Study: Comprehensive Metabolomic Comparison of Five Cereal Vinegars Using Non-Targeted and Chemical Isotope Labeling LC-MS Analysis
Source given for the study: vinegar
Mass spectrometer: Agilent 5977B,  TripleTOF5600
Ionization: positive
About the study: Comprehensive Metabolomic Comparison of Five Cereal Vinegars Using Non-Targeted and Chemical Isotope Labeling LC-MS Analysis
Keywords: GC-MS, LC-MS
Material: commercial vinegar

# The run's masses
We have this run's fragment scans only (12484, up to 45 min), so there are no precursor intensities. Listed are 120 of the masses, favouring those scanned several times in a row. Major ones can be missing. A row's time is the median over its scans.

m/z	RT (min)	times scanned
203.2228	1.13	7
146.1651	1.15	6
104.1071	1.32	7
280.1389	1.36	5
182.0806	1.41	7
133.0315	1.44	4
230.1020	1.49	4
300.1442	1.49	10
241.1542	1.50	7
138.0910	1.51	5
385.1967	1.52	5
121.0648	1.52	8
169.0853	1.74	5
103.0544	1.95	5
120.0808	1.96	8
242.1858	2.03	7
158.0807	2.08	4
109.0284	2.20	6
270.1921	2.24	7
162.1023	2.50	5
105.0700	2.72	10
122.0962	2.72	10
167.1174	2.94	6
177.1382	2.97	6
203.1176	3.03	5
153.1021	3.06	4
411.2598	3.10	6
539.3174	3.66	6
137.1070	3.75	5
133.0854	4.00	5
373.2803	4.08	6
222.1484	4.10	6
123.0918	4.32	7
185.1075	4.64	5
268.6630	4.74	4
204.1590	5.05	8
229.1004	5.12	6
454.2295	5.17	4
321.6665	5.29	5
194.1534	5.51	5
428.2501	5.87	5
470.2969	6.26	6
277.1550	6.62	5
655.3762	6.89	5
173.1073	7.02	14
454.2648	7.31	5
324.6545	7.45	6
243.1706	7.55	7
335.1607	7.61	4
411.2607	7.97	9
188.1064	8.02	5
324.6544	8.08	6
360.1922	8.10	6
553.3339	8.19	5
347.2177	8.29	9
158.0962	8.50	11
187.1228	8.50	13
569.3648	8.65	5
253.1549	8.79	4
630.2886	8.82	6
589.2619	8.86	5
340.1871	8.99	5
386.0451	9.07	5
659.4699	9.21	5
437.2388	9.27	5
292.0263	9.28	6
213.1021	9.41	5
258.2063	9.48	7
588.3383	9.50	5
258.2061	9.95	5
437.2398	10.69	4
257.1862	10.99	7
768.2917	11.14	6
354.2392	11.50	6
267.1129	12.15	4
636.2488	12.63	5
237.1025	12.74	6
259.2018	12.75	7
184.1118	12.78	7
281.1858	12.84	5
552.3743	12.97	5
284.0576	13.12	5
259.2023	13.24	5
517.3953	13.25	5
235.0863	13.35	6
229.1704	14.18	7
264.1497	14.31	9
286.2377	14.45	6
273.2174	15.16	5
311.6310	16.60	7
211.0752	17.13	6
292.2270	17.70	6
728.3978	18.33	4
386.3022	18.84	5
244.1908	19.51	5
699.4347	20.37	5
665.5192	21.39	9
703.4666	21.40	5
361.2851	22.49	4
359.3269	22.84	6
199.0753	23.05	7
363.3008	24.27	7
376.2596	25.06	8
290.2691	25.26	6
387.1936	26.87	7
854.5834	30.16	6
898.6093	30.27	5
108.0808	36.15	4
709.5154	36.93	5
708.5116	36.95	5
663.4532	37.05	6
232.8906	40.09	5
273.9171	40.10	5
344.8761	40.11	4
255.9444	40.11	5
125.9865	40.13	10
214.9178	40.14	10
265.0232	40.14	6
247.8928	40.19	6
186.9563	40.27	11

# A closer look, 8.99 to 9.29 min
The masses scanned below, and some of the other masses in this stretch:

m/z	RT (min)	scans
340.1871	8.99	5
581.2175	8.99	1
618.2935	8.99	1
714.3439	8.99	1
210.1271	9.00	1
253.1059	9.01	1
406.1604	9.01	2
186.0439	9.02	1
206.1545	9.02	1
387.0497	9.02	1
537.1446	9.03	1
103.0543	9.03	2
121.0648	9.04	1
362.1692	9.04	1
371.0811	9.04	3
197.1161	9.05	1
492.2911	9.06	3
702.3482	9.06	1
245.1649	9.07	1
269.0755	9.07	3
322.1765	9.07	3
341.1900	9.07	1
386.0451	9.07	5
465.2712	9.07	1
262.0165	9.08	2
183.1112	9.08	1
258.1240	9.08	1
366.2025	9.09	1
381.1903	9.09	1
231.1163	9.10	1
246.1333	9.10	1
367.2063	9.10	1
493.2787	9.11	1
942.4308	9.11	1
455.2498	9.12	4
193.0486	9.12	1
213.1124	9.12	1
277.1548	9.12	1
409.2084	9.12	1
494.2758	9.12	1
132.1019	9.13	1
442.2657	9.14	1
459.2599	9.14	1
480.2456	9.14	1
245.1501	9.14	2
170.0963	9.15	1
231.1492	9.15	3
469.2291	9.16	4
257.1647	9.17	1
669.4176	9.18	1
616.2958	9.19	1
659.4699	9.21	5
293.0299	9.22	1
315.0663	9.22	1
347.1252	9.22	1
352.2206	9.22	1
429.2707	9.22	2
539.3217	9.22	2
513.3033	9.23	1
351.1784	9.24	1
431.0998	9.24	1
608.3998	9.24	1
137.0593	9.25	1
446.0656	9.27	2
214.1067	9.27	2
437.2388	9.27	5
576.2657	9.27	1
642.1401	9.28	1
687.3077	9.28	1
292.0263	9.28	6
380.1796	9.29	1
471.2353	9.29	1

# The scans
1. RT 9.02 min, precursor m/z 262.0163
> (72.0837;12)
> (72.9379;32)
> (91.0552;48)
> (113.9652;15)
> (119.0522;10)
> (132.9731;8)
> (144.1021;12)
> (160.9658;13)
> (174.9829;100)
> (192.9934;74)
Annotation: Reads as metal adduct ion.

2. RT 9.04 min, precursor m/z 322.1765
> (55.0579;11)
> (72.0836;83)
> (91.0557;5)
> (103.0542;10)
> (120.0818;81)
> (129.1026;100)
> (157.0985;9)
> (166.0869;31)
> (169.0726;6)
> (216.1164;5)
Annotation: C16H24N3O4+; most likely C16H23N3O4 as [M+H]+. No structure assigned. A better scan would help confirm this.
Ranked candidates for C16H23N3O4 [M+H]+: Phe-Gly-Val, CC(C)C(NC(=O)CNC(=O)C(N)Cc1ccccc1)C(=O)O 0.45; none of these 0.55
Peaks: 103.0542 = C8H7+; 120.0818 = C8H10N+; 129.1026 = C6H13N2O+; 166.0869 = C9H12NO2+

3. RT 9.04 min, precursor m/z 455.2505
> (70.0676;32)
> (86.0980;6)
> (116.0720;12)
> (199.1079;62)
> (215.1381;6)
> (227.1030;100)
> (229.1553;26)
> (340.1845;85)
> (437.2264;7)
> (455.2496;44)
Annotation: C21H35N4O7+; most likely C21H34N4O7 as [M+H]+. No structure assigned. Class: Polypeptides.
Ranked candidates for C21H34N4O7 [M+H]+: CCC(C)C(NC(=O)C(CCC(=O)O)NC(=O)C1CCCN1)C(=O)N1CCCC1C(=O)O (in silico) 0.07; CC(C)CC(NC(=O)C(CCC(=O)O)NC(=O)C1CCCN1)C(=O)N1CCCC1C(=O)O (in silico) 0.04; none of these 0.89
Peaks: 199.1079 = C9H15N2O3+; 215.1381 = C10H19N2O3+; 227.1030 = C10H15N2O4+; 229.1553 = C11H21N2O3+; 340.1845 = C16H26N3O5+; 455.2496 = C21H35N4O7+ precursor

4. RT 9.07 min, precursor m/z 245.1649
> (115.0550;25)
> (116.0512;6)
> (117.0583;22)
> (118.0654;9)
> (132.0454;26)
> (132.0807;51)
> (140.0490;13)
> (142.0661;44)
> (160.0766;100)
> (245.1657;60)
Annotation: C15H21N2O+; most likely C15H20N2O as [M+H]+. No structure assigned.
Ranked candidates for C15H20N2O [M+H]+: 2'-(2-methylpropyl)spiro[1H-indole-3,3'-pyrrolidine]-2-one, CC(C)CC1NCCC12C(=O)Nc1ccccc12 (in silico) 0.08; 2'-tert-butylspiro[1H-indole-3,3'-pyrrolidine]-2-one, CC(C)(C)C1NCCC12C(=O)Nc1ccccc12 0.06; none of these 0.86
Peaks: 115.0550 = C9H7+; 117.0583 = C8H7N+•; 118.0654 = C8H8N+; 132.0454 = C8H6NO+; 132.0807 = C9H10N+; 142.0661 = C10H8N+; 160.0766 = C10H10NO+; 245.1657 = C15H21N2O+ precursor

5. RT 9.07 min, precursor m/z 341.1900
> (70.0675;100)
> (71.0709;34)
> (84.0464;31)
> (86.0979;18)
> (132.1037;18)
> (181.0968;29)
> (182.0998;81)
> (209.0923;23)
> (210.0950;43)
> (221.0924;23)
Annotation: Composition C16H26N3O5+; not identified further. The selected precursor is its M+1 isotope peak.

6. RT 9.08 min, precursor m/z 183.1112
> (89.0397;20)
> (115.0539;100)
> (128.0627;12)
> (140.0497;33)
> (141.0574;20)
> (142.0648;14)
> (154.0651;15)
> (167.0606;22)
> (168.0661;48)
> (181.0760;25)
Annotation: Best ion formula, uncertain: C9H15N2O2+. Possibly formed in the source.

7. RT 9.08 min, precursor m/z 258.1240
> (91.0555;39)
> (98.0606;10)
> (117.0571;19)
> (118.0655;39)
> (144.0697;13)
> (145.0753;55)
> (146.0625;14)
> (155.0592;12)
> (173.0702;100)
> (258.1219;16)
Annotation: C14H16N3O2+; most likely C14H15N3O2 as [M+H]+. No structure assigned.
Peaks: 91.0555 = C7H7+; 98.0606 = C5H8NO+; 117.0571 = C8H7N+•; 118.0655 = C8H8N+; 145.0753 = C9H9N2+; 155.0592 = C10H7N2+; 173.0702 = C10H9N2O+; 258.1219 = C14H16N3O2+ precursor

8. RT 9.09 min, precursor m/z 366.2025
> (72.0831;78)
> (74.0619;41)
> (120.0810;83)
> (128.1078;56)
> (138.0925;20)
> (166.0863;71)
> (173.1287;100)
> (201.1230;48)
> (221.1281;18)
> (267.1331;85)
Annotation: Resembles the [M+H]+ spectrum of Glu-Val-Phe (CC(C)C(NC(=O)C(N)CCC(=O)O)C(=O)NC(Cc1ccccc1)C(=O)O, m/z 394.1973); the precursor differs by -CO. So [M+H]+ of C18H27N3O5. The scaffold is a hypothesis.
Peaks: 120.0810 = C8H10N+; 128.1078 = C7H14NO+; 138.0925 = C8H12NO+; 166.0863 = C9H12NO2+; 173.1287 = C8H17N2O2+; 201.1230 = C9H17N2O3+

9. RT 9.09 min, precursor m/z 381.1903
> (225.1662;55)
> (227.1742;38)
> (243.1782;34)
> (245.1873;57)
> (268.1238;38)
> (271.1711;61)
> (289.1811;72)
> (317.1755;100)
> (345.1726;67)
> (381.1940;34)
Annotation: C20H29O7+; most likely C20H28O7 as [M+H]+. No structure assigned.

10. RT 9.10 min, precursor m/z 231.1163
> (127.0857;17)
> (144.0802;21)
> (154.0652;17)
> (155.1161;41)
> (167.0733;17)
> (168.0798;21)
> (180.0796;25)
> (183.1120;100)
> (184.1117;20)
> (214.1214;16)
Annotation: Best ion formula, uncertain: C10H19N2O2S+. The call may need more than this one scan.

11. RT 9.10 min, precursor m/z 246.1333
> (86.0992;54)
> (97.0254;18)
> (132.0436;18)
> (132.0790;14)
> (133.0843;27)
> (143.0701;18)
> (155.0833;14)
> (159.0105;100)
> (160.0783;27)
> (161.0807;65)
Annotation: Best ion formula, uncertain: C11H20NO5+. The call may need more than this one scan. Much of the strong signal is not assigned to this ion.

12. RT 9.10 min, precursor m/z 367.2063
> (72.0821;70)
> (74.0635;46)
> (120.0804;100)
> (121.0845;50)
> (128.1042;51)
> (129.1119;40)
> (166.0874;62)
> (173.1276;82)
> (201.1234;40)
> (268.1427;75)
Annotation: Tentatively Val-Thr-Phe, CC(C)C(N)C(=O)NC(C(=O)NC(Cc1ccccc1)C(=O)O)C(C)O or a related isomer (C18H27N3O5, [M+H]+). The selected precursor is its M+1 isotope peak.

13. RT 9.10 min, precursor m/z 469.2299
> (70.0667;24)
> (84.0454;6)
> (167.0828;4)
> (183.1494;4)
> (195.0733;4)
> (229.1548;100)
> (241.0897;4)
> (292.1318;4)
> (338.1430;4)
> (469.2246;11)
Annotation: C21H33N4O8+; most likely C21H32N4O8 as [M+H]+. No structure assigned. Class: Polypeptides. A better scan would help confirm this.
Ranked candidates for C21H32N4O8 [M+H]+: CCC(C)C(NC(=O)C1CCC(=O)N1)C(=O)N1CCCC1C(=O)NC(CCC(=O)O)C(=O)O (in silico) 0.12; none of these 0.88
Peaks: 84.0454 = C4H6NO+; 229.1548 = C11H21N2O3+; 469.2246 = C21H33N4O8+ precursor

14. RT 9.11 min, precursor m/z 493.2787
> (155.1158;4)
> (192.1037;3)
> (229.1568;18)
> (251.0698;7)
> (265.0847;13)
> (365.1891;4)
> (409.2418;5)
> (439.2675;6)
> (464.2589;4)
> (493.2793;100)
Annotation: Formula: undetermined. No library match.

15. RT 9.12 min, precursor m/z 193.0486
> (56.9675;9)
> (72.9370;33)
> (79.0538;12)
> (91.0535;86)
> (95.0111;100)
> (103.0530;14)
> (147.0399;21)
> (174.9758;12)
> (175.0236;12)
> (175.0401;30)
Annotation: Best ion formula, uncertain: C10H9O4+. The call may need more than this one scan.

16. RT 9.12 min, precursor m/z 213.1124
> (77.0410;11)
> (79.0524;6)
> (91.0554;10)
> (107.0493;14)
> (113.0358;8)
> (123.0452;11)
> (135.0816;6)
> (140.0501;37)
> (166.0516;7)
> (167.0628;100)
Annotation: Composition C11H17O4+; not identified further. A better scan would help confirm this. Much of the strong signal is not assigned to this ion.

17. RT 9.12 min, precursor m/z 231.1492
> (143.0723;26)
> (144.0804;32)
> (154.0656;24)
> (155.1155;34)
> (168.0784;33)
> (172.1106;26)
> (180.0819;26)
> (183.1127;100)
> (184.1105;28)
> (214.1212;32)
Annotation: Best ion formula, uncertain: C14H19N2O+.

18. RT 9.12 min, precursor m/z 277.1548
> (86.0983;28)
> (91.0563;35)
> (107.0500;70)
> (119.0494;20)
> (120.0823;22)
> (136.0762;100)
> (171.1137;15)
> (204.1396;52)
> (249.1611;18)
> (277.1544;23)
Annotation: Formula C15H20N2O3, ion [M+H]+. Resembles Cyclo(Tyr-Leu) (CC(C)CC1NC(=O)C(Cc2ccc(O)cc2)NC1=O) but not peak for peak; possibly an isomer. Compound class: Organic acids and derivatives / Carboxylic acids and derivatives.
Peaks: 107.0500 = C7H7O+; 119.0494 = C8H7O+; 136.0762 = C8H10NO+; 171.1137 = C8H15N2O2+; 204.1396 = C13H18NO+; 249.1611 = C14H21N2O2+; 277.1544 = C15H21N2O3+ precursor

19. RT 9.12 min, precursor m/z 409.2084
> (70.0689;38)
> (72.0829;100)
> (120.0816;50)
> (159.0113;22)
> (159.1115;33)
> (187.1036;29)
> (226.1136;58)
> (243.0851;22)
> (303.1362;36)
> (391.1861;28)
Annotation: Small ions: 120.0816 C8H10N+. Formula: undetermined. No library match.

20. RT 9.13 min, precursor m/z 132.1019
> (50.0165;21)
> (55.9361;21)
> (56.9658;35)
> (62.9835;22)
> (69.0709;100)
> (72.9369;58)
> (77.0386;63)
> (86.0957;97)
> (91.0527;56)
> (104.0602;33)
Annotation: C6H14NO2+; most likely C6H13NO2 as [M+H]+. No structure assigned. Much of the strong signal is not assigned to this ion.

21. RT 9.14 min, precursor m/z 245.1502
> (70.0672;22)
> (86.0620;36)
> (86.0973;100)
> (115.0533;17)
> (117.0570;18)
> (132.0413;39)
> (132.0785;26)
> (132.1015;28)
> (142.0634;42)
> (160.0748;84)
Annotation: Small ions: 86.0973 C5H12N+. Candidate ion formulas, none certain: C11H21N2O4+ 0.18. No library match.

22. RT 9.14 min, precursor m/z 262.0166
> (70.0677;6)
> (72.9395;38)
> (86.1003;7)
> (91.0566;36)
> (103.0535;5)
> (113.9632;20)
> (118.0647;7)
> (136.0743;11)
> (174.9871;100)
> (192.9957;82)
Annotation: Reads as metal adduct ion.

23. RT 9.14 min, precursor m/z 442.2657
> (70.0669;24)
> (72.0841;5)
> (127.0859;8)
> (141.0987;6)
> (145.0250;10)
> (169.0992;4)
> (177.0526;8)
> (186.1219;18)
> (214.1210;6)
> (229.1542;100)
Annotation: C20H36N5O6+; most likely C20H35N5O6 as [M+H]+. No structure assigned.
Ranked candidates for C20H35N5O6 [M+H]+: CCC(C)C(NC(=O)C1CCCN1C(=O)C(NC(=O)C(N)CC(N)=O)C(C)C)C(=O)O (in silico) 0.12; CC(C)CC(NC(=O)C1CCCN1C(=O)C(NC(=O)C(N)CC(N)=O)C(C)C)C(=O)O (in silico) 0.06; none of these 0.82
Peaks: 127.0859 = C6H11N2O+; 145.0250 = C4H5N2O4+; 229.1542 = C11H21N2O3+

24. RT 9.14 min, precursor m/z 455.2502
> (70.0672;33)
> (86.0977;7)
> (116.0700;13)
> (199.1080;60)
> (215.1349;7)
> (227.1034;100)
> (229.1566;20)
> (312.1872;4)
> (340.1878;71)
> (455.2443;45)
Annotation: C21H35N4O7+; most likely C21H34N4O7 as [M+H]+. No structure assigned. Class: Polypeptides.
Ranked candidates for C21H34N4O7 [M+H]+: CCC(C)C(NC(=O)C(CCC(=O)O)NC(=O)C1CCCN1)C(=O)N1CCCC1C(=O)O (in silico) 0.07; CC(C)CC(NC(=O)C(CCC(=O)O)NC(=O)C1CCCN1)C(=O)N1CCCC1C(=O)O (in silico) 0.04; none of these 0.89
Peaks: 116.0700 = C5H10NO2+; 199.1080 = C9H15N2O3+; 227.1034 = C10H15N2O4+; 229.1566 = C14H19N3+•; 340.1878 = C16H26N3O5+

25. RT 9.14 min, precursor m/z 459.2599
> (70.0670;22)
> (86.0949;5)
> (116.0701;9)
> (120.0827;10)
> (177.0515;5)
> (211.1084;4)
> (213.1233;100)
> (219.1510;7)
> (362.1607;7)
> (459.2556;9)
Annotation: C24H35N4O5+; most likely C24H34N4O5 as [M+H]+. No structure assigned. Class: Polypeptides.
Ranked candidates for C24H34N4O5 [M+H]+: CC(C)C(NC(=O)C(N)Cc1ccccc1)C(=O)N1CCCC1C(=O)N1CCCC1C(=O)O (in silico) 0.15; none of these 0.85
Peaks: 116.0701 = C5H10NO2+; 177.0515 = C5H9N2O5+; 213.1233 = C10H17N2O3+; 459.2556 = C24H35N4O5+ precursor

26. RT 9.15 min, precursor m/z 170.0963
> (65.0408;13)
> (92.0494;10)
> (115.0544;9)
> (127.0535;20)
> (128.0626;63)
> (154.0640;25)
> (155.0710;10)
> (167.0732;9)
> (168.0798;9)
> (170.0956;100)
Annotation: Composition C12H12N+; not identified further.
Peaks: 92.0494 = C6H6N+; 115.0544 = C9H7+; 127.0535 = C10H7+; 128.0626 = C10H8+•; 154.0640 = C11H8N+; 170.0956 = C12H12N+ precursor

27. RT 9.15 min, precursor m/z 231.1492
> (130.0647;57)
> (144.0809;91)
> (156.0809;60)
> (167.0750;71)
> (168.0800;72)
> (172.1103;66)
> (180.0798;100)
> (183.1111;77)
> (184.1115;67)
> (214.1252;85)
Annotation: C14H19N2O+; most likely C14H18N2O as [M+H]+. No structure assigned.

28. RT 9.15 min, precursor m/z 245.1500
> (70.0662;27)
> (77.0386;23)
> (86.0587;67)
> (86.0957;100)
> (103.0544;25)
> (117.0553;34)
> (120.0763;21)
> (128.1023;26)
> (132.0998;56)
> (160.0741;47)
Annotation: Best ion formula, uncertain: C11H21N2O4+. Class: Carboxylic acids and derivatives.
Ranked candidates for C11H20N2O4 [M+H]+: hydroxyprolyl-l-leucine, CC(C)CC(NC(=O)C1CC(O)CN1)C(=O)O 0.18; Hydroxyprolyl-Isoleucine, CCC(C)C(NC(=O)C1CC(O)CN1)C(=O)O 0.07; none of these 0.75
Peaks: 70.0662 = C4H8N+; 77.0386 = C6H5+; 86.0957 = C5H12N+; 103.0544 = C8H7+; 117.0553 = C5H9O3+

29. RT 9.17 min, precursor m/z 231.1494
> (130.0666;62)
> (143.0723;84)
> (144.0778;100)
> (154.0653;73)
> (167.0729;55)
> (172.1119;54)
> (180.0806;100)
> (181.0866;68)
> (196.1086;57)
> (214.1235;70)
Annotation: Best ion formula, uncertain: C14H19N2O+.

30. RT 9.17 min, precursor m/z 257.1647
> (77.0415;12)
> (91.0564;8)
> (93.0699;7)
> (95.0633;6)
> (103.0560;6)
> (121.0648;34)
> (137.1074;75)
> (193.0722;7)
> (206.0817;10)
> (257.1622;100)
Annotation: Small ions: 137.1074 C8H13N2+, 93.0699 C7H9+. Candidate ion formulas, none certain: C16H21N2O+ 0.32. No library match.

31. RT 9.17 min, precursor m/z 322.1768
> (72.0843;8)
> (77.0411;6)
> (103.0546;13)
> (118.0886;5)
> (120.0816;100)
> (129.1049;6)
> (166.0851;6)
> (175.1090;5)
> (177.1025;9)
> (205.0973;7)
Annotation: Tentatively Phe-Gly-Val, CC(C)C(NC(=O)CNC(=O)C(N)Cc1ccccc1)C(=O)O or a related isomer (C16H23N3O4, [M+H]+). Class: Polypeptides.
Peaks: 103.0546 = C8H7+; 120.0816 = C8H10N+; 166.0851 = C9H12NO2+; 175.1090 = C7H15N2O3+; 177.1025 = C10H13N2O+; 205.0973 = C11H13N2O2+

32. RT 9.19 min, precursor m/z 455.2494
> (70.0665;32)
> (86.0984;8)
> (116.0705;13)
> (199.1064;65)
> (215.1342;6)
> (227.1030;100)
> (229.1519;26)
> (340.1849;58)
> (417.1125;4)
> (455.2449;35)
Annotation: C21H35N4O7+; most likely C21H34N4O7 as [M+H]+. No structure assigned. Class: Polypeptides.
Ranked candidates for C21H34N4O7 [M+H]+: CCC(C)C(NC(=O)C(CCC(=O)O)NC(=O)C1CCCN1)C(=O)N1CCCC1C(=O)O (in silico) 0.07; CC(C)CC(NC(=O)C(CCC(=O)O)NC(=O)C1CCCN1)C(=O)N1CCCC1C(=O)O (in silico) 0.04; none of these 0.89
Peaks: 116.0705 = C5H10NO2+; 199.1064 = C9H15N2O3+; 227.1030 = C10H15N2O4+; 340.1849 = C16H26N3O5+; 455.2449 = C21H35N4O7+ precursor

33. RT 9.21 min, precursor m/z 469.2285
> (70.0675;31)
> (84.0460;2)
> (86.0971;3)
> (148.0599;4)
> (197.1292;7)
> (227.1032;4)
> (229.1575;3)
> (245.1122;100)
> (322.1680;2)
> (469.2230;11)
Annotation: Composition C21H33N4O8+; not identified further.
Peaks: 197.1292 = C10H17N2O2+; 227.1032 = C10H15N2O4+; 245.1122 = C10H17N2O5+

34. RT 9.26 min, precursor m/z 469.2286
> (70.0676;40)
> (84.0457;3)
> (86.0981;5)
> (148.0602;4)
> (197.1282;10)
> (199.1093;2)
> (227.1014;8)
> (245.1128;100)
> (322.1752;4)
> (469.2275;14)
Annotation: C21H33N4O8+; most likely C21H32N4O8 as [M+H]+. No structure assigned. Class: Polypeptides.
Ranked candidates for C21H32N4O8 [M+H]+: CCC(C)C(NC(=O)C1CCC(=O)N1)C(=O)N1CCCC1C(=O)NC(CCC(=O)O)C(=O)O (in silico) 0.14; none of these 0.86
Peaks: 148.0602 = C5H10NO4+; 197.1282 = C10H17N2O2+; 227.1014 = C10H15N2O4+; 245.1128 = C10H17N2O5+; 322.1752 = C16H24N3O4+; 469.2275 = C21H33N4O8+ precursor

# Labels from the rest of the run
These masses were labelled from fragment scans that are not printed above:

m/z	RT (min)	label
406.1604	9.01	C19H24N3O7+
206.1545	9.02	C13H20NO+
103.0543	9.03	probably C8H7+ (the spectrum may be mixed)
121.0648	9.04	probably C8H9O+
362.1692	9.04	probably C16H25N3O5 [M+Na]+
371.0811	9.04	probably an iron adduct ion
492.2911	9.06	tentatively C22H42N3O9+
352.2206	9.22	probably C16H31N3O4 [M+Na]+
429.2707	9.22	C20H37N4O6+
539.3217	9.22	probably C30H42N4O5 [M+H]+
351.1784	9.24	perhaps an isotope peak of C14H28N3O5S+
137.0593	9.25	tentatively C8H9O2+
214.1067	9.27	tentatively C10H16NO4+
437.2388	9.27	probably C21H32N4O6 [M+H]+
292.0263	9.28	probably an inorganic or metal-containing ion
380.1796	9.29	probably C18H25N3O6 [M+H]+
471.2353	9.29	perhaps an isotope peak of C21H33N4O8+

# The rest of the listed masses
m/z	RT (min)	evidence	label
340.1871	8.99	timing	probably [M+H]+ of the molecule that gives 362.1692 (C16H25N3O5)
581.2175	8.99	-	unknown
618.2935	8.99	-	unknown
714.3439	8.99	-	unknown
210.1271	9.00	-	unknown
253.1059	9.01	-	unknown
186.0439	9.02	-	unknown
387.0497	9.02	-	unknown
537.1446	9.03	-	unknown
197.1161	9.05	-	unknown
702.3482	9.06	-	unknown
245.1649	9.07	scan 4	probably C15H20N2O [M+H]+
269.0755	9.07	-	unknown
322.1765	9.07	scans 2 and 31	tentatively Phe-Gly-Val or an isomer, C16H23N3O4 [M+H]+
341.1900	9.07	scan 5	perhaps an isotope peak of C16H26N3O5+
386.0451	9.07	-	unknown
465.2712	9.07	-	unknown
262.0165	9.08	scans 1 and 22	probably a metal adduct ion
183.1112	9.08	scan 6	tentatively C9H15N2O2+
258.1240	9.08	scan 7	probably C14H15N3O2 [M+H]+
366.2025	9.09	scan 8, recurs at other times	probably C18H27N3O5 [M+H]+ (perhaps background, or a peak's tail)
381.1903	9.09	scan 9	probably C20H28O7 [M+H]+
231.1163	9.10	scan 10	tentatively C10H19N2O2S+
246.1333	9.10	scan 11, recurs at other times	tentatively C11H20NO5+ (the spectrum may be mixed) (perhaps background, or a peak's tail)
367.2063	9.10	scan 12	perhaps an isotope peak of C18H28N3O5+
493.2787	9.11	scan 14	unknown
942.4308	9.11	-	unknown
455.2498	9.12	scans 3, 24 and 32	probably C21H34N4O7 [M+H]+
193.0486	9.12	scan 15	tentatively C10H9O4+
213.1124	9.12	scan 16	probably C11H17O4+ (the spectrum may be mixed)
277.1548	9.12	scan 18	tentatively Cyclo(Tyr-Leu) or an isomer, C15H20N2O3 [M+H]+
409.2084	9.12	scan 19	unknown
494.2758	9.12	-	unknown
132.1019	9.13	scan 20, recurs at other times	probably C6H13NO2 [M+H]+ (the spectrum may be mixed) (perhaps background, or a peak's tail)
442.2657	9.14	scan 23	probably C20H35N5O6 [M+H]+
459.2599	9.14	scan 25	probably C24H34N4O5 [M+H]+
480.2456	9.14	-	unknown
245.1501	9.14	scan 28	tentatively C11H21N2O4+
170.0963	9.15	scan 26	C12H12N+
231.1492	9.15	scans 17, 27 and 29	probably C14H18N2O [M+H]+
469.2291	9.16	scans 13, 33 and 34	probably C21H32N4O8 [M+H]+
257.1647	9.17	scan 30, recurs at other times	unknown (perhaps background, or a peak's tail)
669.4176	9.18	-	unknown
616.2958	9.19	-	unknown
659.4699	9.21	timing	probably [2M+H]+ of the molecule that gives 352.2206 (C16H31N3O4)
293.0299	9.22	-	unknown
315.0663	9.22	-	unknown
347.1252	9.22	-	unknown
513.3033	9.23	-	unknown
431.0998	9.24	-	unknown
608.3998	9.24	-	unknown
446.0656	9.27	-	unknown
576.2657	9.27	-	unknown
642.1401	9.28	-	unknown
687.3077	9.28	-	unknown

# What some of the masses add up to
- At 9.04 min, 2 masses probably come from one molecule, C16H25N3O5: 362.1692 [M+Na]+ and 340.1871 [M+H]+.
- At 9.22 min, 2 masses probably come from one molecule, C16H31N3O4: 352.2206 [M+Na]+ and 659.4699 [2M+H]+.